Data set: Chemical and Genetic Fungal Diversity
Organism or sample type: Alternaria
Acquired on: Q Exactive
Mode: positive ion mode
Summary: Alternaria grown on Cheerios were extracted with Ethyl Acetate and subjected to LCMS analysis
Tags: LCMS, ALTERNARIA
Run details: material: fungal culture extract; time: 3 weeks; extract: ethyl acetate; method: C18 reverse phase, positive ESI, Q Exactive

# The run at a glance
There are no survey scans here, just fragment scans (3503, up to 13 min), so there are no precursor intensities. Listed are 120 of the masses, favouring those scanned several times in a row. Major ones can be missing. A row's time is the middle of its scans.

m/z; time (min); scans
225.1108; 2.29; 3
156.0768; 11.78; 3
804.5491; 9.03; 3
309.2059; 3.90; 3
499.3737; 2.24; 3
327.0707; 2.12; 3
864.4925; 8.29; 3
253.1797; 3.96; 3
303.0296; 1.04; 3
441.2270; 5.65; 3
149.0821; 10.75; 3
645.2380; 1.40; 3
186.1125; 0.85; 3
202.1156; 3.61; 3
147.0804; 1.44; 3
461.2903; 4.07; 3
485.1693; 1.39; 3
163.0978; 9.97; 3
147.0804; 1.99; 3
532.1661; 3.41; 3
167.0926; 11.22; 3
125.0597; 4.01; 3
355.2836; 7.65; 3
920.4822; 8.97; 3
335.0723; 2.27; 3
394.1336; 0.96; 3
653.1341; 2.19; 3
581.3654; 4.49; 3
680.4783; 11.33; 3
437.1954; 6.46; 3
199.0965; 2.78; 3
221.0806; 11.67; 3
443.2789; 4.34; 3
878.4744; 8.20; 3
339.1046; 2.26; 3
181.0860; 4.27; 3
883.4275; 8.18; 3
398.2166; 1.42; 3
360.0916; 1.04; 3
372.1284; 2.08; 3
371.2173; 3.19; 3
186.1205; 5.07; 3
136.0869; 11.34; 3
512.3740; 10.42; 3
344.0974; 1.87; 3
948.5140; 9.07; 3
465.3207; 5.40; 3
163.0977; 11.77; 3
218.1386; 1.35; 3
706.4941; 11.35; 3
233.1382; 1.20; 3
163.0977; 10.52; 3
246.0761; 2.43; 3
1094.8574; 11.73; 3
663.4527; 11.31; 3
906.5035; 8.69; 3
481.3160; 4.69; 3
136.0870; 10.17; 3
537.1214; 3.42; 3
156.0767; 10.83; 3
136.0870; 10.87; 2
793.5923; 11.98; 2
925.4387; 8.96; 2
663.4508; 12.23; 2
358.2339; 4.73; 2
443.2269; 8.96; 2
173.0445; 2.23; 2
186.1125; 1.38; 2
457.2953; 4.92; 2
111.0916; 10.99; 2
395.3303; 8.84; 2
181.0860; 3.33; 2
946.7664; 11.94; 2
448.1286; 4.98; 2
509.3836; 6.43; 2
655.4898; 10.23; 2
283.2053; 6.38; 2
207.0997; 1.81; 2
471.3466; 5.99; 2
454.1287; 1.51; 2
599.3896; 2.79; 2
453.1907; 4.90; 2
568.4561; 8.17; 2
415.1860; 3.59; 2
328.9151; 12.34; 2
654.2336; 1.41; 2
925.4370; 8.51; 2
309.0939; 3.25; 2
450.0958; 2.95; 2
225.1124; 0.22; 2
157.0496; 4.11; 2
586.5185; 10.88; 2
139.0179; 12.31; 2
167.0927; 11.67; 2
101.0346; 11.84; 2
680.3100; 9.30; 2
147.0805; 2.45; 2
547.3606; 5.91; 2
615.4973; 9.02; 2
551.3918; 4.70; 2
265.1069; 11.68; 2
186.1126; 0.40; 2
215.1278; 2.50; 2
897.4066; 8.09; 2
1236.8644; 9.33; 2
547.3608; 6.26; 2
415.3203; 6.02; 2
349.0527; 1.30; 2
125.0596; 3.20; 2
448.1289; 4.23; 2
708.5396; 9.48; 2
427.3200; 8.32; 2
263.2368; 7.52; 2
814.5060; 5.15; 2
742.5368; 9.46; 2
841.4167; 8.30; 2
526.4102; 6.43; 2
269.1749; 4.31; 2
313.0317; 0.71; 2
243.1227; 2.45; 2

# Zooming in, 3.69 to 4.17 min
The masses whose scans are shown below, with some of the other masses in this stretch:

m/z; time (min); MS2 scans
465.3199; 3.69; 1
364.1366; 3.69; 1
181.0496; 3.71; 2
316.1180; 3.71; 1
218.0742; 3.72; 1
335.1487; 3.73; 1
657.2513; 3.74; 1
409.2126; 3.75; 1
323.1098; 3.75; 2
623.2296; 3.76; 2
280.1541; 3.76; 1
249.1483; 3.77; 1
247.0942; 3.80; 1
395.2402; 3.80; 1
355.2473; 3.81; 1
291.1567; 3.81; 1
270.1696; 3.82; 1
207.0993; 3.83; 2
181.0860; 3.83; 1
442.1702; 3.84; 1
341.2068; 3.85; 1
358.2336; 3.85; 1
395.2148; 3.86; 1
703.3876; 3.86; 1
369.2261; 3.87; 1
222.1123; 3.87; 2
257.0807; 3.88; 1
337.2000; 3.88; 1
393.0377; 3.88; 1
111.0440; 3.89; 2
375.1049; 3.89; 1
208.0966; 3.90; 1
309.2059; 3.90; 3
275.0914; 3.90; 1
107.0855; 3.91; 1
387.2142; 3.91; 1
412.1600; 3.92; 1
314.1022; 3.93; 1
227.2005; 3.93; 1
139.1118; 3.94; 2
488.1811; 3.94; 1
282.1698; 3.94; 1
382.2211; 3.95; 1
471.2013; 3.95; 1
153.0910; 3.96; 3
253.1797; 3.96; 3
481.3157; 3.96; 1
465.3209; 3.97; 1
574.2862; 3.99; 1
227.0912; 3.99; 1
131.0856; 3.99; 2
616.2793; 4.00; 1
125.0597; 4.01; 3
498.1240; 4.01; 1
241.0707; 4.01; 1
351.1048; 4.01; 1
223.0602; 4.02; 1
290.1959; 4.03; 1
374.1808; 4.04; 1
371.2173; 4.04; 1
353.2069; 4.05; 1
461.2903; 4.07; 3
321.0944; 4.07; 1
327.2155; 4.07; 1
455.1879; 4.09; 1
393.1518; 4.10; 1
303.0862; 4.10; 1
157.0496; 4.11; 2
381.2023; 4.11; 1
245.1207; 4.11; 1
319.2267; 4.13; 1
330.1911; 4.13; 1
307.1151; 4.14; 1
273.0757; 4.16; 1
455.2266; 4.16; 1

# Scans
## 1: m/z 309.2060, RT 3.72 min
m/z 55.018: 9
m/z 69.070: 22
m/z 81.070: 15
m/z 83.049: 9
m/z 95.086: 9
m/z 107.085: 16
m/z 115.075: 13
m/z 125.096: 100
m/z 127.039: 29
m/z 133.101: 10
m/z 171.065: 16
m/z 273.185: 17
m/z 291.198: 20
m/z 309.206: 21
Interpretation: Composition C18H29O4+; not identified further. (p = 0.98).
Peaks:
55.018 = C3H3O+
69.070 = C5H9+
81.070 = C6H9+
83.049 = C5H7O+
95.086 = C7H11+
107.085 = C8H11+
115.075 = C6H11O2+
125.096 = C8H13O+
127.039 = C6H7O3+
133.101 = C10H13+
171.065 = C8H11O4+
273.185 = C18H25O2+ (2 H2O lost)
309.206 = C18H29O4+ (precursor)

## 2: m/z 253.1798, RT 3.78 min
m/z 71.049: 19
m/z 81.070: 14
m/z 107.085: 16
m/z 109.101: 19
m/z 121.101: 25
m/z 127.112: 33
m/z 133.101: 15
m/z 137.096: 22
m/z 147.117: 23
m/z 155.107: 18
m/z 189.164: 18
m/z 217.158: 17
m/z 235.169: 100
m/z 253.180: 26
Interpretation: Composition C15H25O3+; not identified further. (p = 1.00).
Peaks:
71.049 = C4H7O+
81.070 = C6H9+
107.085 = C8H11+
109.101 = C8H13+
127.112 = C8H15O+
133.101 = C10H13+
137.096 = C9H13O+
147.117 = C11H15+
155.107 = C9H15O2+ (C6H10O lost)
189.164 = C14H21+ (CH2O2 + H2O lost)
217.158 = C15H21O+ (2 H2O lost)
235.169 = C15H23O2+ (H2O lost)
253.180 = C15H25O3+ (precursor)

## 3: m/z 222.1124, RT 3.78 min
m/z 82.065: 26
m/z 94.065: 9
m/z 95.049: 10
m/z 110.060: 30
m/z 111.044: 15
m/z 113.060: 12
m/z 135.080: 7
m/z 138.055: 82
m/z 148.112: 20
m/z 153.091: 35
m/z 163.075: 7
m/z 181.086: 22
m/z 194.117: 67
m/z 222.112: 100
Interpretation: Composition C12H16NO3+; not identified further. (p = 0.99).
Peaks:
82.065 = C5H8N+
94.065 = C6H8N+
95.049 = C6H7O+
110.060 = C6H8NO+
111.044 = C6H7O2+
113.060 = C6H9O2+
135.080 = C9H11O+ (C3H5NO2 lost)
138.055 = C7H8NO2+ (C5H8O lost)
148.112 = C10H14N+ (C2H2O3 lost)
153.091 = C9H13O2+ (C3H3NO lost)
163.075 = C10H11O2+ (C2H5NO lost)
181.086 = C10H13O3+ (C2H3N lost)
194.117 = C11H16NO2+ (CO lost)
222.112 = C12H16NO3+ (precursor)

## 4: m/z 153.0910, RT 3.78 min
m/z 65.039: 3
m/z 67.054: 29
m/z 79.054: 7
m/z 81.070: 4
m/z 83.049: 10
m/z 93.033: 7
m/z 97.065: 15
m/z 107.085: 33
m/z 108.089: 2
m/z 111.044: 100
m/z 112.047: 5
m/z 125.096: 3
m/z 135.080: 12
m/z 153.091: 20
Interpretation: Composition C9H13O2+; not identified further. (p = 0.99).
Peaks:
67.054 = C5H7+ (C4H6O2 lost)
79.054 = C6H7+ (C3H6O2 lost)
81.070 = C6H9+ (C3H4O2 lost)
83.049 = C5H7O+ (C4H6O lost)
93.033 = C6H5O+ (C3H8O lost)
97.065 = C6H9O+ (C3H4O lost)
107.085 = C8H11+ (CH2O2 lost)
111.044 = C6H7O2+ (C3H6 lost)
135.080 = C9H11O+ (H2O lost)
153.091 = C9H13O2+ (precursor)

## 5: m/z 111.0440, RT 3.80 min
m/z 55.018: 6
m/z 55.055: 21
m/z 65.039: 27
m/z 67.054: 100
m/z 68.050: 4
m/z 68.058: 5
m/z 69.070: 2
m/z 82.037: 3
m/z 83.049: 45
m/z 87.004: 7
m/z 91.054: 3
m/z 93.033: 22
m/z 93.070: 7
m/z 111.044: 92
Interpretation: Composition C6H7O2+; not identified further. (p = 1.00).
Peaks:
55.018 = C3H3O+ (C3H4O lost)
55.055 = C4H7+ (C2O2 lost)
65.039 = C5H5+ (CH2O2 lost)
67.054 = C5H7+ (CO2 lost)
83.049 = C5H7O+ (CO lost)
93.033 = C6H5O+ (H2O lost)
111.044 = C6H7O2+ (precursor)

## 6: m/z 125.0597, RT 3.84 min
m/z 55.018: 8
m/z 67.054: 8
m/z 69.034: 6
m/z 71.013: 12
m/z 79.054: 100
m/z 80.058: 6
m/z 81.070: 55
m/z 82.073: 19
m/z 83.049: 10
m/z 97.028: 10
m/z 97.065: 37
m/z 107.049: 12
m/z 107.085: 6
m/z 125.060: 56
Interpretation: Composition C7H9O2+; not identified further. (p = 0.99).
Peaks:
55.018 = C3H3O+ (C4H6O lost)
67.054 = C5H7+ (C2H2O2 lost)
69.034 = C4H5O+ (C3H4O lost)
71.013 = C3H3O2+ (C4H6 lost)
79.054 = C6H7+ (CH2O2 lost)
81.070 = C6H9+ (CO2 lost)
83.049 = C5H7O+ (C2H2O lost)
97.028 = C5H5O2+ (C2H4 lost)
97.065 = C6H9O+ (CO lost)
107.049 = C7H7O+ (H2O lost)
125.060 = C7H9O2+ (precursor)

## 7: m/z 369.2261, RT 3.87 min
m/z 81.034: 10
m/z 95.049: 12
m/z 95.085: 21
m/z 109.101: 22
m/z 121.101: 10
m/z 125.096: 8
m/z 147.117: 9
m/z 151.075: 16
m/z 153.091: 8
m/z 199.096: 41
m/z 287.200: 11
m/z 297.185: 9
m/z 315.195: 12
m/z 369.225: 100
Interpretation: Losses from the precursor: 3 H2O to 315.195. Candidate ion formulas, none certain: C20H33O6+ 0.90. If C20H33O6+: assigned ions: 315.195 C20H27O3+, 297.185 C20H25O2+, 287.200 C19H27O2+, 199.096 C10H15O4+, 153.091 C9H13O2+, 151.075 C9H11O2+, 147.117 C11H15+, 125.096 C8H13O+, 109.101 C8H13+, 95.085 C7H11+, 95.049 C6H7O+, 81.034 C5H5O+. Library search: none. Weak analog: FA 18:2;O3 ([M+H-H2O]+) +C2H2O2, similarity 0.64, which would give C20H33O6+.

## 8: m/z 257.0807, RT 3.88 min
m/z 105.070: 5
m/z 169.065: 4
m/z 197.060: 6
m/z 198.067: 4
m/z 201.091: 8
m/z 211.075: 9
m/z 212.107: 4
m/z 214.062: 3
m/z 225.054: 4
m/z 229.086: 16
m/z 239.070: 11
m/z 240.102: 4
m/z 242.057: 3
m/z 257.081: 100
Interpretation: Composition C15H13O4+; not identified further. (p = 1.00).
Peaks:
105.070 = C8H9+
169.065 = C12H9O+ (C3H4O3 lost)
197.060 = C13H9O2+ (C2H4O2 lost)
198.067 = C13H10O2+•
201.091 = C13H13O2+ (C2O2 lost)
211.075 = C14H11O2+ (CH2O2 lost)
214.062 = C13H10O3+•
225.054 = C14H9O3+ (CH4O lost)
229.086 = C14H13O3+ (CO lost)
239.070 = C15H11O3+ (H2O lost)
242.057 = C14H10O4+•
257.081 = C15H13O4+ (precursor)

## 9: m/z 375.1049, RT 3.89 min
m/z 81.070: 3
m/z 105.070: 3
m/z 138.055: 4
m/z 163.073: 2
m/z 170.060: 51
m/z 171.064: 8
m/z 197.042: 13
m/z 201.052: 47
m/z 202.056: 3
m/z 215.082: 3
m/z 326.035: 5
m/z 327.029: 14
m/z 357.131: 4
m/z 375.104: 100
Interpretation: C17H20NaO8+; most likely C17H20O8 as [M+Na]+. No structure assigned.

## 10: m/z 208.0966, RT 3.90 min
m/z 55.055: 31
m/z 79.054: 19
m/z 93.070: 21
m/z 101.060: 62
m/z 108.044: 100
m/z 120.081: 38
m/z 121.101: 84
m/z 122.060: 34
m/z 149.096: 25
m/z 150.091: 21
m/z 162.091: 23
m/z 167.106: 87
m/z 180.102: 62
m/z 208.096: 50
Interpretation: Composition C11H14NO3+; not identified further. (p = 0.99).
Peaks:
55.055 = C4H7+
79.054 = C6H7+
93.070 = C7H9+
101.060 = C5H9O2+
108.044 = C6H6NO+
120.081 = C8H10N+ (C3H4O3 lost)
122.060 = C7H8NO+ (C4H6O2 lost)
149.096 = C10H13O+ (CHNO2 lost)
150.091 = C9H12NO+ (C2H2O2 lost)
162.091 = C10H12NO+ (CH2O2 lost)
180.102 = C10H14NO2+ (CO lost)
208.096 = C11H14NO3+ (precursor)

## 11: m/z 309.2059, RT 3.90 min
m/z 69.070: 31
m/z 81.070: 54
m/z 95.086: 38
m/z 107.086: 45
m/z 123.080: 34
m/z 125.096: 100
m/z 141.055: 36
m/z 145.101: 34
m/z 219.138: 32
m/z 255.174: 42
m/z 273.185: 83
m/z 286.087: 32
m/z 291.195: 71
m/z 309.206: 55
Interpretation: Composition C18H29O4+; not identified further. (p = 1.00).
Peaks:
69.070 = C5H9+
81.070 = C6H9+
95.086 = C7H11+
107.086 = C8H11+
123.080 = C8H11O+
125.096 = C8H13O+
141.055 = C7H9O3+
145.101 = C11H13+
219.138 = C14H19O2+ (C4H10O2 lost)
255.174 = C18H23O+ (3 H2O lost)
273.185 = C18H25O2+ (2 H2O lost)
291.195 = C18H27O3+ (H2O lost)
309.206 = C18H29O4+ (precursor)

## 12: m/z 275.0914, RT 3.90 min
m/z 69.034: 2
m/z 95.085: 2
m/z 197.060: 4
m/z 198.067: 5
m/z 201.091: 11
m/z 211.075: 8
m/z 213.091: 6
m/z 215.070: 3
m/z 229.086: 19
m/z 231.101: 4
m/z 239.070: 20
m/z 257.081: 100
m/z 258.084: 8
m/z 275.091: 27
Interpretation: Composition C15H15O5+; not identified further. (p = 1.00).
Peaks:
201.091 = C13H13O2+ (C2H2O3 lost)
211.075 = C14H11O2+ (CH2O2 + H2O lost)
213.091 = C14H13O2+ (CH2O3 lost)
229.086 = C14H13O3+ (CH2O2 lost)
239.070 = C15H11O3+ (2 H2O lost)
257.081 = C15H13O4+ (H2O lost)
275.091 = C15H15O5+ (precursor)

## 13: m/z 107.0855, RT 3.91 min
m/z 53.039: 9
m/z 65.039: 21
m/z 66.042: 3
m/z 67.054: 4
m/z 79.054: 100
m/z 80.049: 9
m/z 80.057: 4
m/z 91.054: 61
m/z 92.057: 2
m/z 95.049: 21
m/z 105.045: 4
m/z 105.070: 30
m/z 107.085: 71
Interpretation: Composition C8H11+; not identified further. (p = 1.00).
Peaks:
53.039 = C4H5+ (C4H6 lost)
65.039 = C5H5+ (C3H6 lost)
67.054 = C5H7+ (C3H4 lost)
79.054 = C6H7+ (C2H4 lost)
91.054 = C7H7+ (CH4 lost)
107.085 = C8H11+ (precursor)

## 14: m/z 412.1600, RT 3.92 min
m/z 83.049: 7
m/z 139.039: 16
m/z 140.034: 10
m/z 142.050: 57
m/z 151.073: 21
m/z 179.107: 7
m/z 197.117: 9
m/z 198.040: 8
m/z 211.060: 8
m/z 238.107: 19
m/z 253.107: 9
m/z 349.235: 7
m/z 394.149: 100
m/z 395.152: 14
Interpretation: C19H26NO9+; most likely C19H25NO9 as [M+H]+. No structure assigned. (p = 0.91).
Peaks:
83.049 = C5H7O+
139.039 = C7H7O3+
140.034 = C6H6NO3+
142.050 = C6H8NO3+
179.107 = C11H15O2+
197.117 = C11H17O3+
198.040 = C8H8NO5+
211.060 = C10H11O5+
238.107 = C12H16NO4+
253.107 = C13H17O5+
394.149 = C19H24NO8+ (H2O lost)

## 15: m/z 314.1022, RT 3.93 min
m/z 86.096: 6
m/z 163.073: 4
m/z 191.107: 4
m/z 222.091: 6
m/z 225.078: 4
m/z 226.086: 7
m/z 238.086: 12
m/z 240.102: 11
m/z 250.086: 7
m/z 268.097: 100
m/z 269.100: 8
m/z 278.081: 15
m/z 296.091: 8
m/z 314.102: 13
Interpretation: C17H16NO5+; most likely C17H15NO5 as [M+H]+. No structure assigned. (p = 0.92).
Peaks:
222.091 = C15H12NO+ (C2H4O4 lost)
226.086 = C14H12NO2+ (C3H4O3 lost)
238.086 = C15H12NO2+ (C2H4O3 lost)
240.102 = C15H14NO2+ (C2H2O3 lost)
250.086 = C16H12NO2+ (CH2O2 + H2O lost)
268.097 = C16H14NO3+ (CH2O2 lost)
278.081 = C17H12NO3+ (2 H2O lost)
296.091 = C17H14NO4+ (H2O lost)
314.102 = C17H16NO5+ (precursor)

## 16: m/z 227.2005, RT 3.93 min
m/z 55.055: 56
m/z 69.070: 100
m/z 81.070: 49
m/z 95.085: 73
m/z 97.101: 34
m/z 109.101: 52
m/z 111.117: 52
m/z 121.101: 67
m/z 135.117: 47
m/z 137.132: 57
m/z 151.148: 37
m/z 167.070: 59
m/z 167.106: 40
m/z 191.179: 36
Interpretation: C14H27O2+; most likely C14H26O2 as [M+H]+. No structure assigned. (p = 0.93).
Peaks:
55.055 = C4H7+
69.070 = C5H9+
81.070 = C6H9+
95.085 = C7H11+
97.101 = C7H13+
109.101 = C8H13+
111.117 = C8H15+
137.132 = C10H17+ (C4H10O2 lost)
151.148 = C11H19+ (C3H8O2 lost)
191.179 = C14H23+ (2 H2O lost)

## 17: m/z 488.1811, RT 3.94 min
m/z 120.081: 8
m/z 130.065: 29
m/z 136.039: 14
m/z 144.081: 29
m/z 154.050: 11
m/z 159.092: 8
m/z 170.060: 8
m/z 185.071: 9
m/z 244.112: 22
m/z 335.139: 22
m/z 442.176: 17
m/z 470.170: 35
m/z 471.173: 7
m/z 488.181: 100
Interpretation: C27H26N3O6+; most likely C27H25N3O6 as [M+H]+. No structure assigned. (p = 0.98).
Peaks:
120.081 = C8H10N+
130.065 = C9H8N+
136.039 = C7H6NO2+
144.081 = C10H10N+
154.050 = C7H8NO3+
159.092 = C10H11N2+
170.060 = C11H8NO+
185.071 = C11H9N2O+
244.112 = C18H14N+
335.139 = C20H19N2O3+
442.176 = C26H24N3O4+ (CH2O2 lost)
470.170 = C27H24N3O5+ (H2O lost)
488.181 = C27H26N3O6+ (precursor)

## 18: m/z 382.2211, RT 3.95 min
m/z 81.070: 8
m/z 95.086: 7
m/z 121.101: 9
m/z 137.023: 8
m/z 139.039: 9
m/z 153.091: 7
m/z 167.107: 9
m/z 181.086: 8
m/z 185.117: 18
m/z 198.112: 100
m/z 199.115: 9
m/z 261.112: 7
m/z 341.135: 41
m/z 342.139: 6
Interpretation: Composition C20H32NO6+; not identified further. (p = 0.96).
Peaks:
81.070 = C6H9+
95.086 = C7H11+
137.023 = C7H5O3+
139.039 = C7H7O3+
153.091 = C9H13O2+
167.107 = C10H15O2+
181.086 = C10H13O3+
185.117 = C10H17O3+
198.112 = C10H16NO3+

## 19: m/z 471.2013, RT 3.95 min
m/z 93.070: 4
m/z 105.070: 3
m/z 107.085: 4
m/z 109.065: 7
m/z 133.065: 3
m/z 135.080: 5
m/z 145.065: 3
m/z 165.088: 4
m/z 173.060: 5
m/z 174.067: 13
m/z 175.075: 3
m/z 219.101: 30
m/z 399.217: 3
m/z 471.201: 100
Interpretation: Composition C26H31O8+; not identified further. (p = 0.99).
Peaks:
93.070 = C7H9+
105.070 = C8H9+
107.085 = C8H11+
109.065 = C7H9O+
133.065 = C9H9O+
135.080 = C9H11O+
145.065 = C10H9O+
173.060 = C11H9O2+
174.067 = C11H10O2+•
175.075 = C11H11O2+
219.101 = C13H15O3+
399.217 = C24H31O5+ (C2O3 lost)
471.201 = C26H31O8+ (precursor)

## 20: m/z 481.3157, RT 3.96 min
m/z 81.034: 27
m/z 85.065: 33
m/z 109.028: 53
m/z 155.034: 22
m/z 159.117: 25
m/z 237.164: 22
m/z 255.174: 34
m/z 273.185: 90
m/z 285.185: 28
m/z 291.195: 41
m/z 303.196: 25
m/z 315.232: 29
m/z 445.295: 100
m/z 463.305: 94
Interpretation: Composition C27H45O7+; not identified further. (p = 1.00).
Peaks:
81.034 = C5H5O+
85.065 = C5H9O+
109.028 = C6H5O2+
155.034 = C7H7O4+
159.117 = C12H15+
237.164 = C18H21+
255.174 = C18H23O+
273.185 = C18H25O2+
291.195 = C18H27O3+
303.196 = C19H27O3+
315.232 = C21H31O2+
445.295 = C27H41O5+ (2 H2O lost)
463.305 = C27H43O6+ (H2O lost)

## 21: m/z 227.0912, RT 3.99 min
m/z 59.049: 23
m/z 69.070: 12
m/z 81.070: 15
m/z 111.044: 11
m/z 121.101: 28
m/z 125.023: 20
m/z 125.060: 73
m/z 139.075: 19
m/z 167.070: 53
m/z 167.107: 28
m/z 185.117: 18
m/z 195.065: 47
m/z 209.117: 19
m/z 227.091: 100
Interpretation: C11H15O5+; most likely C11H14O5 as [M+H]+. No structure assigned. (p = 0.91).
Peaks:
59.049 = C3H7O+
69.070 = C5H9+
81.070 = C6H9+
111.044 = C6H7O2+
125.023 = C6H5O3+
125.060 = C7H9O2+
139.075 = C8H11O2+ (C3H4O3 lost)
167.070 = C9H11O3+ (C2H4O2 lost)
195.065 = C10H11O4+ (CH4O lost)
227.091 = C11H15O5+ (precursor)
Ranked candidates for C11H14O5 [M+H]+:
COC(=O)CC(C)c1cc(OC)cc(=O)o1 (in silico) (9%)
COC(=O)C(C(C)=O)=C1C(=O)OCC1(C)C (4%)
COC(=O)CCCc1cc(OC)cc(=O)o1 (in silico) (3%)
not listed (84%)

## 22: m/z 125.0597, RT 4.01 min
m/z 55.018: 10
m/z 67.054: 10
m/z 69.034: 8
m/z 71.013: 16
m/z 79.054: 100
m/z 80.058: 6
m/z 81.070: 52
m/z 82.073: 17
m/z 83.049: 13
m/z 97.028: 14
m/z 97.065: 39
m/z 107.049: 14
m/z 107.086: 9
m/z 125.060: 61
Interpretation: Composition C7H9O2+; not identified further. (p = 0.99).
Peaks:
55.018 = C3H3O+ (C4H6O lost)
67.054 = C5H7+ (C2H2O2 lost)
69.034 = C4H5O+ (C3H4O lost)
71.013 = C3H3O2+ (C4H6 lost)
79.054 = C6H7+ (CH2O2 lost)
81.070 = C6H9+ (CO2 lost)
83.049 = C5H7O+ (C2H2O lost)
97.028 = C5H5O2+ (C2H4 lost)
97.065 = C6H9O+ (CO lost)
107.049 = C7H7O+ (H2O lost)
125.060 = C7H9O2+ (precursor)

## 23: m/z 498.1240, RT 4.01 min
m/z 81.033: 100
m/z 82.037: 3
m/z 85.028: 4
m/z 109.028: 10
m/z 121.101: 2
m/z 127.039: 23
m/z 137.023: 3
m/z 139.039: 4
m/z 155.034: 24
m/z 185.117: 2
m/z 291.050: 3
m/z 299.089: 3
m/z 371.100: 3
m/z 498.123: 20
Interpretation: By mass alone: 155.034 C7H7O4+, 127.039 C6H7O3+, 109.028 C6H5O2+, 81.033 C5H5O+. No confident formula. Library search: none.

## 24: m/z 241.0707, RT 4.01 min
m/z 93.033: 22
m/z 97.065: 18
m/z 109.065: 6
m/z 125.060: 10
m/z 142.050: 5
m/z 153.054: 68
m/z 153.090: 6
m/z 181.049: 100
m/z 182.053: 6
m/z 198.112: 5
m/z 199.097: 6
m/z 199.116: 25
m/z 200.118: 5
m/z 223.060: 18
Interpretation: Composition C11H13O6+; not identified further. (p = 1.00).
Peaks:
93.033 = C6H5O+
97.065 = C6H9O+
109.065 = C7H9O+
125.060 = C7H9O2+
153.054 = C8H9O3+ (C3H4O3 lost)
153.090 = C9H13O2+ (C2O4 lost)
181.049 = C9H9O4+ (C2H4O2 lost)
223.060 = C11H11O5+ (H2O lost)

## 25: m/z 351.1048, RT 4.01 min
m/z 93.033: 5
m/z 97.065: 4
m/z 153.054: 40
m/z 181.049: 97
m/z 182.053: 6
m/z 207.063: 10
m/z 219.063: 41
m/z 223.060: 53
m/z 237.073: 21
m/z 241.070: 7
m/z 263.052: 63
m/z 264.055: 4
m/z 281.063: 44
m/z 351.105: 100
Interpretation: Tentative composition C15H20NaO8+. (p = 0.83).
Peaks:
93.033 = C6H5O+
97.065 = C6H9O+
153.054 = C8H9O3+
181.049 = C9H9O4+
207.063 = C9H12NaO4+
219.063 = C10H12NaO4+
223.060 = C11H11O5+
237.073 = C10H14NaO5+
241.070 = C11H13O6+
263.052 = C11H12NaO6+ (C4H8O2 lost)
281.063 = C11H14NaO7+ (C4H6O lost)
351.105 = C15H20NaO8+ (precursor)

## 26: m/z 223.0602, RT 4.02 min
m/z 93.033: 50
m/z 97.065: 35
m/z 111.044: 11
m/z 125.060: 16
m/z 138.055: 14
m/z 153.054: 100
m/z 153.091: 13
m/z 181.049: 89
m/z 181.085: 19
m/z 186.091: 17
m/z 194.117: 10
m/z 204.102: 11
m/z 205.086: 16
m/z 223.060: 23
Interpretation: Composition C11H11O5+; not identified further. (p = 1.00).
Peaks:
93.033 = C6H5O+
111.044 = C6H7O2+
125.060 = C7H9O2+ (C4H2O3 lost)
153.054 = C8H9O3+ (C3H2O2 lost)
181.049 = C9H9O4+ (C2H2O lost)
223.060 = C11H11O5+ (precursor)

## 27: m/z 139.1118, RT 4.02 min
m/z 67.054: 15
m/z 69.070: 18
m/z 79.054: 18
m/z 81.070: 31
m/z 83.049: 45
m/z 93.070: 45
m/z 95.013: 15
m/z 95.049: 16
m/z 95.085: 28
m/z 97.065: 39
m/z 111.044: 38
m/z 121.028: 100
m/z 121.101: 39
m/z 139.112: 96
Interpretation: C9H15O+; most likely C9H14O as [M+H]+. No structure assigned. (p = 0.91).
Peaks:
67.054 = C5H7+ (C4H8O lost)
69.070 = C5H9+ (C4H6O lost)
79.054 = C6H7+ (C3H8O lost)
81.070 = C6H9+ (C3H6O lost)
83.049 = C5H7O+ (C4H8 lost)
93.070 = C7H9+ (C2H6O lost)
95.049 = C6H7O+ (C3H8 lost)
95.085 = C7H11+ (C2H4O lost)
97.065 = C6H9O+ (C3H6 lost)
139.112 = C9H15O+ (precursor)

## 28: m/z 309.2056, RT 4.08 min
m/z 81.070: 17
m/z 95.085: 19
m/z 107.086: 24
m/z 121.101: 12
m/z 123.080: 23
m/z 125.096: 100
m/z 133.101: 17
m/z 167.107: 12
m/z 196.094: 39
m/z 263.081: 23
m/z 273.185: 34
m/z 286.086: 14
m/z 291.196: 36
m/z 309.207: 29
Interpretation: Composition C18H29O4+; not identified further. (p = 1.00).
Peaks:
81.070 = C6H9+
95.085 = C7H11+
107.086 = C8H11+
123.080 = C8H11O+
125.096 = C8H13O+
133.101 = C10H13+
167.107 = C10H15O2+
273.185 = C18H25O2+ (2 H2O lost)
291.196 = C18H27O3+ (H2O lost)
309.207 = C18H29O4+ (precursor)

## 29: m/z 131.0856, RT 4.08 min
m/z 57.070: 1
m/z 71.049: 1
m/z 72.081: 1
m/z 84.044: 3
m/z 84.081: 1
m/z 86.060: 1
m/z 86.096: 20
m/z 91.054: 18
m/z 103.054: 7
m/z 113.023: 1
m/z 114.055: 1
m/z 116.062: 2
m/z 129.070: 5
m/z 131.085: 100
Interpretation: Losses from the precursor: C2H4 to 103.054. By mass alone: 129.070 C10H9+, 103.054 C8H7+, 91.054 C7H7+. Possible markers: 91.054 (benzyl or tropylium). No confident formula. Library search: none.

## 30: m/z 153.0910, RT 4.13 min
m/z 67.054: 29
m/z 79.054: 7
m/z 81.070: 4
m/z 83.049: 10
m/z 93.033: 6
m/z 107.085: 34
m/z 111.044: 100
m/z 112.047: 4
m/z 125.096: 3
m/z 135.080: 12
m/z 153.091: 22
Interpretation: Composition C9H13O2+; not identified further. (p = 0.99).
Peaks:
67.054 = C5H7+ (C4H6O2 lost)
79.054 = C6H7+ (C3H6O2 lost)
83.049 = C5H7O+ (C4H6O lost)
93.033 = C6H5O+ (C3H8O lost)
107.085 = C8H11+ (CH2O2 lost)
111.044 = C6H7O2+ (C3H6 lost)
135.080 = C9H11O+ (H2O lost)
153.091 = C9H13O2+ (precursor)

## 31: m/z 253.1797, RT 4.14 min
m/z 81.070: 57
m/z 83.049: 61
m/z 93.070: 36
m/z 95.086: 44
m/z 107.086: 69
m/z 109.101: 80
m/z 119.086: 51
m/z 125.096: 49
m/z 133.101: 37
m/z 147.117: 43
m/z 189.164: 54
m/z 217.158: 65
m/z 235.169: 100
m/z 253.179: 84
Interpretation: C15H25O3+; most likely C15H24O3 as [M+H]+. No structure assigned. (p = 0.84).
Peaks:
81.070 = C6H9+
83.049 = C5H7O+
93.070 = C7H9+
95.086 = C7H11+
107.086 = C8H11+
109.101 = C8H13+
119.086 = C9H11+
125.096 = C8H13O+
133.101 = C10H13+
147.117 = C11H15+
189.164 = C14H21+ (CH2O2 + H2O lost)
217.158 = C15H21O+ (2 H2O lost)
235.169 = C15H23O2+ (H2O lost)
253.179 = C15H25O3+ (precursor)

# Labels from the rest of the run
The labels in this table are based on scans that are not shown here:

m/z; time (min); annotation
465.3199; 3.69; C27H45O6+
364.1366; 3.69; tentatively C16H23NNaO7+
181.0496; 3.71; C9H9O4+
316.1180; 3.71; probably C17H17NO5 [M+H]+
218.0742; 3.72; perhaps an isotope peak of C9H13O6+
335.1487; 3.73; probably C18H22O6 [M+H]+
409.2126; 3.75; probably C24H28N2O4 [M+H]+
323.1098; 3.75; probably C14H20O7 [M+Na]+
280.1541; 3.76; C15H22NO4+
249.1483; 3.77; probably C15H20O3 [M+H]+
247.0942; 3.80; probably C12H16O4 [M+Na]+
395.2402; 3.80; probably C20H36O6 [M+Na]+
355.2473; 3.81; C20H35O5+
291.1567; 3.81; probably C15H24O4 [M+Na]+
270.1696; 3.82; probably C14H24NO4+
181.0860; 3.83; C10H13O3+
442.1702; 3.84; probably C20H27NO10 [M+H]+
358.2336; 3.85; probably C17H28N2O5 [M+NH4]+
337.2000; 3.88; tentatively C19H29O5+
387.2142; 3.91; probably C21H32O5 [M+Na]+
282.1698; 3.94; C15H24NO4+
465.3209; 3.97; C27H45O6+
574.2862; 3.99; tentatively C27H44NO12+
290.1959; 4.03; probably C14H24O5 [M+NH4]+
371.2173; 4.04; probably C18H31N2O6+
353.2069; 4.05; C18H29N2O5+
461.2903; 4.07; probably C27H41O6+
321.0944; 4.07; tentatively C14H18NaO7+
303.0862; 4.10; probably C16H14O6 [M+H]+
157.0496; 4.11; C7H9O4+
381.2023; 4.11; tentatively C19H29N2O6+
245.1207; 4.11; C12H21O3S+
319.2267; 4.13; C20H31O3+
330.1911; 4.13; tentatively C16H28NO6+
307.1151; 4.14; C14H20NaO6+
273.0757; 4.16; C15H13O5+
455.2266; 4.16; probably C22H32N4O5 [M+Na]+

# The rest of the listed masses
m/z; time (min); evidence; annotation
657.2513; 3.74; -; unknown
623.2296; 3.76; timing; probably [2M+Na]+ of the molecule that gives 323.1098 (C14H20O7)
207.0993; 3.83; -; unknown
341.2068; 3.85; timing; probably [M+H]+ of the molecule that gives 358.2336 (C17H28N2O5)
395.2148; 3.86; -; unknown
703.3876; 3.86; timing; probably [2M+Na]+ of the molecule that gives 358.2336 (C17H28N2O5)
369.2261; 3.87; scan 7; unknown
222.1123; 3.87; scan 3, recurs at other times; C12H16NO3+ (perhaps background, or a peak's tail)
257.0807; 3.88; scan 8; C15H13O4+
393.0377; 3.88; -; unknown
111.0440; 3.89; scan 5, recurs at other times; C6H7O2+ (perhaps background, or a peak's tail)
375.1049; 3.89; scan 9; probably C17H20O8 [M+Na]+
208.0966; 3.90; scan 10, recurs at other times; C11H14NO3+ (perhaps background, or a peak's tail)
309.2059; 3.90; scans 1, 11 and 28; C18H29O4+
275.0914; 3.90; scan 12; C15H15O5+
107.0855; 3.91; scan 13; C8H11+
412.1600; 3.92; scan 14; probably C19H25NO9 [M+H]+
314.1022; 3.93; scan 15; probably C17H15NO5 [M+H]+
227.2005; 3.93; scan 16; probably C14H26O2 [M+H]+
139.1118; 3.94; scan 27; probably C9H14O [M+H]+
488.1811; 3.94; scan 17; probably C27H25N3O6 [M+H]+
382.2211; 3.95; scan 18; C20H32NO6+
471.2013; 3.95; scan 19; C26H31O8+
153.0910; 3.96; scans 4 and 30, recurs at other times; C9H13O2+ (perhaps background, or a peak's tail)
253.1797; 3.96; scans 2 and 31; probably C15H24O3 [M+H]+
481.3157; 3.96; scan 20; C27H45O7+
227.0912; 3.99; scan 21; probably C11H14O5 [M+H]+
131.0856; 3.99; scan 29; unknown
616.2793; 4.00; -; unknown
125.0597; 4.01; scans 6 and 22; C7H9O2+
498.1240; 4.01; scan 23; unknown
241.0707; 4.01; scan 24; C11H13O6+
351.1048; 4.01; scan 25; tentatively C15H20NaO8+
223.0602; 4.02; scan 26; C11H11O5+
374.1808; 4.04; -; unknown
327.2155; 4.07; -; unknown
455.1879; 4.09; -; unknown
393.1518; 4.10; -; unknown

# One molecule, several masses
- At 3.75 min, 2 masses probably come from one molecule, C14H20O7: 323.1098 [M+Na]+ and 623.2296 [2M+Na]+.
- At 3.85 min, 3 masses probably come from one molecule, C17H28N2O5: 358.2336 [M+NH4]+, 341.2068 [M+H]+ and 703.3876 [2M+Na]+.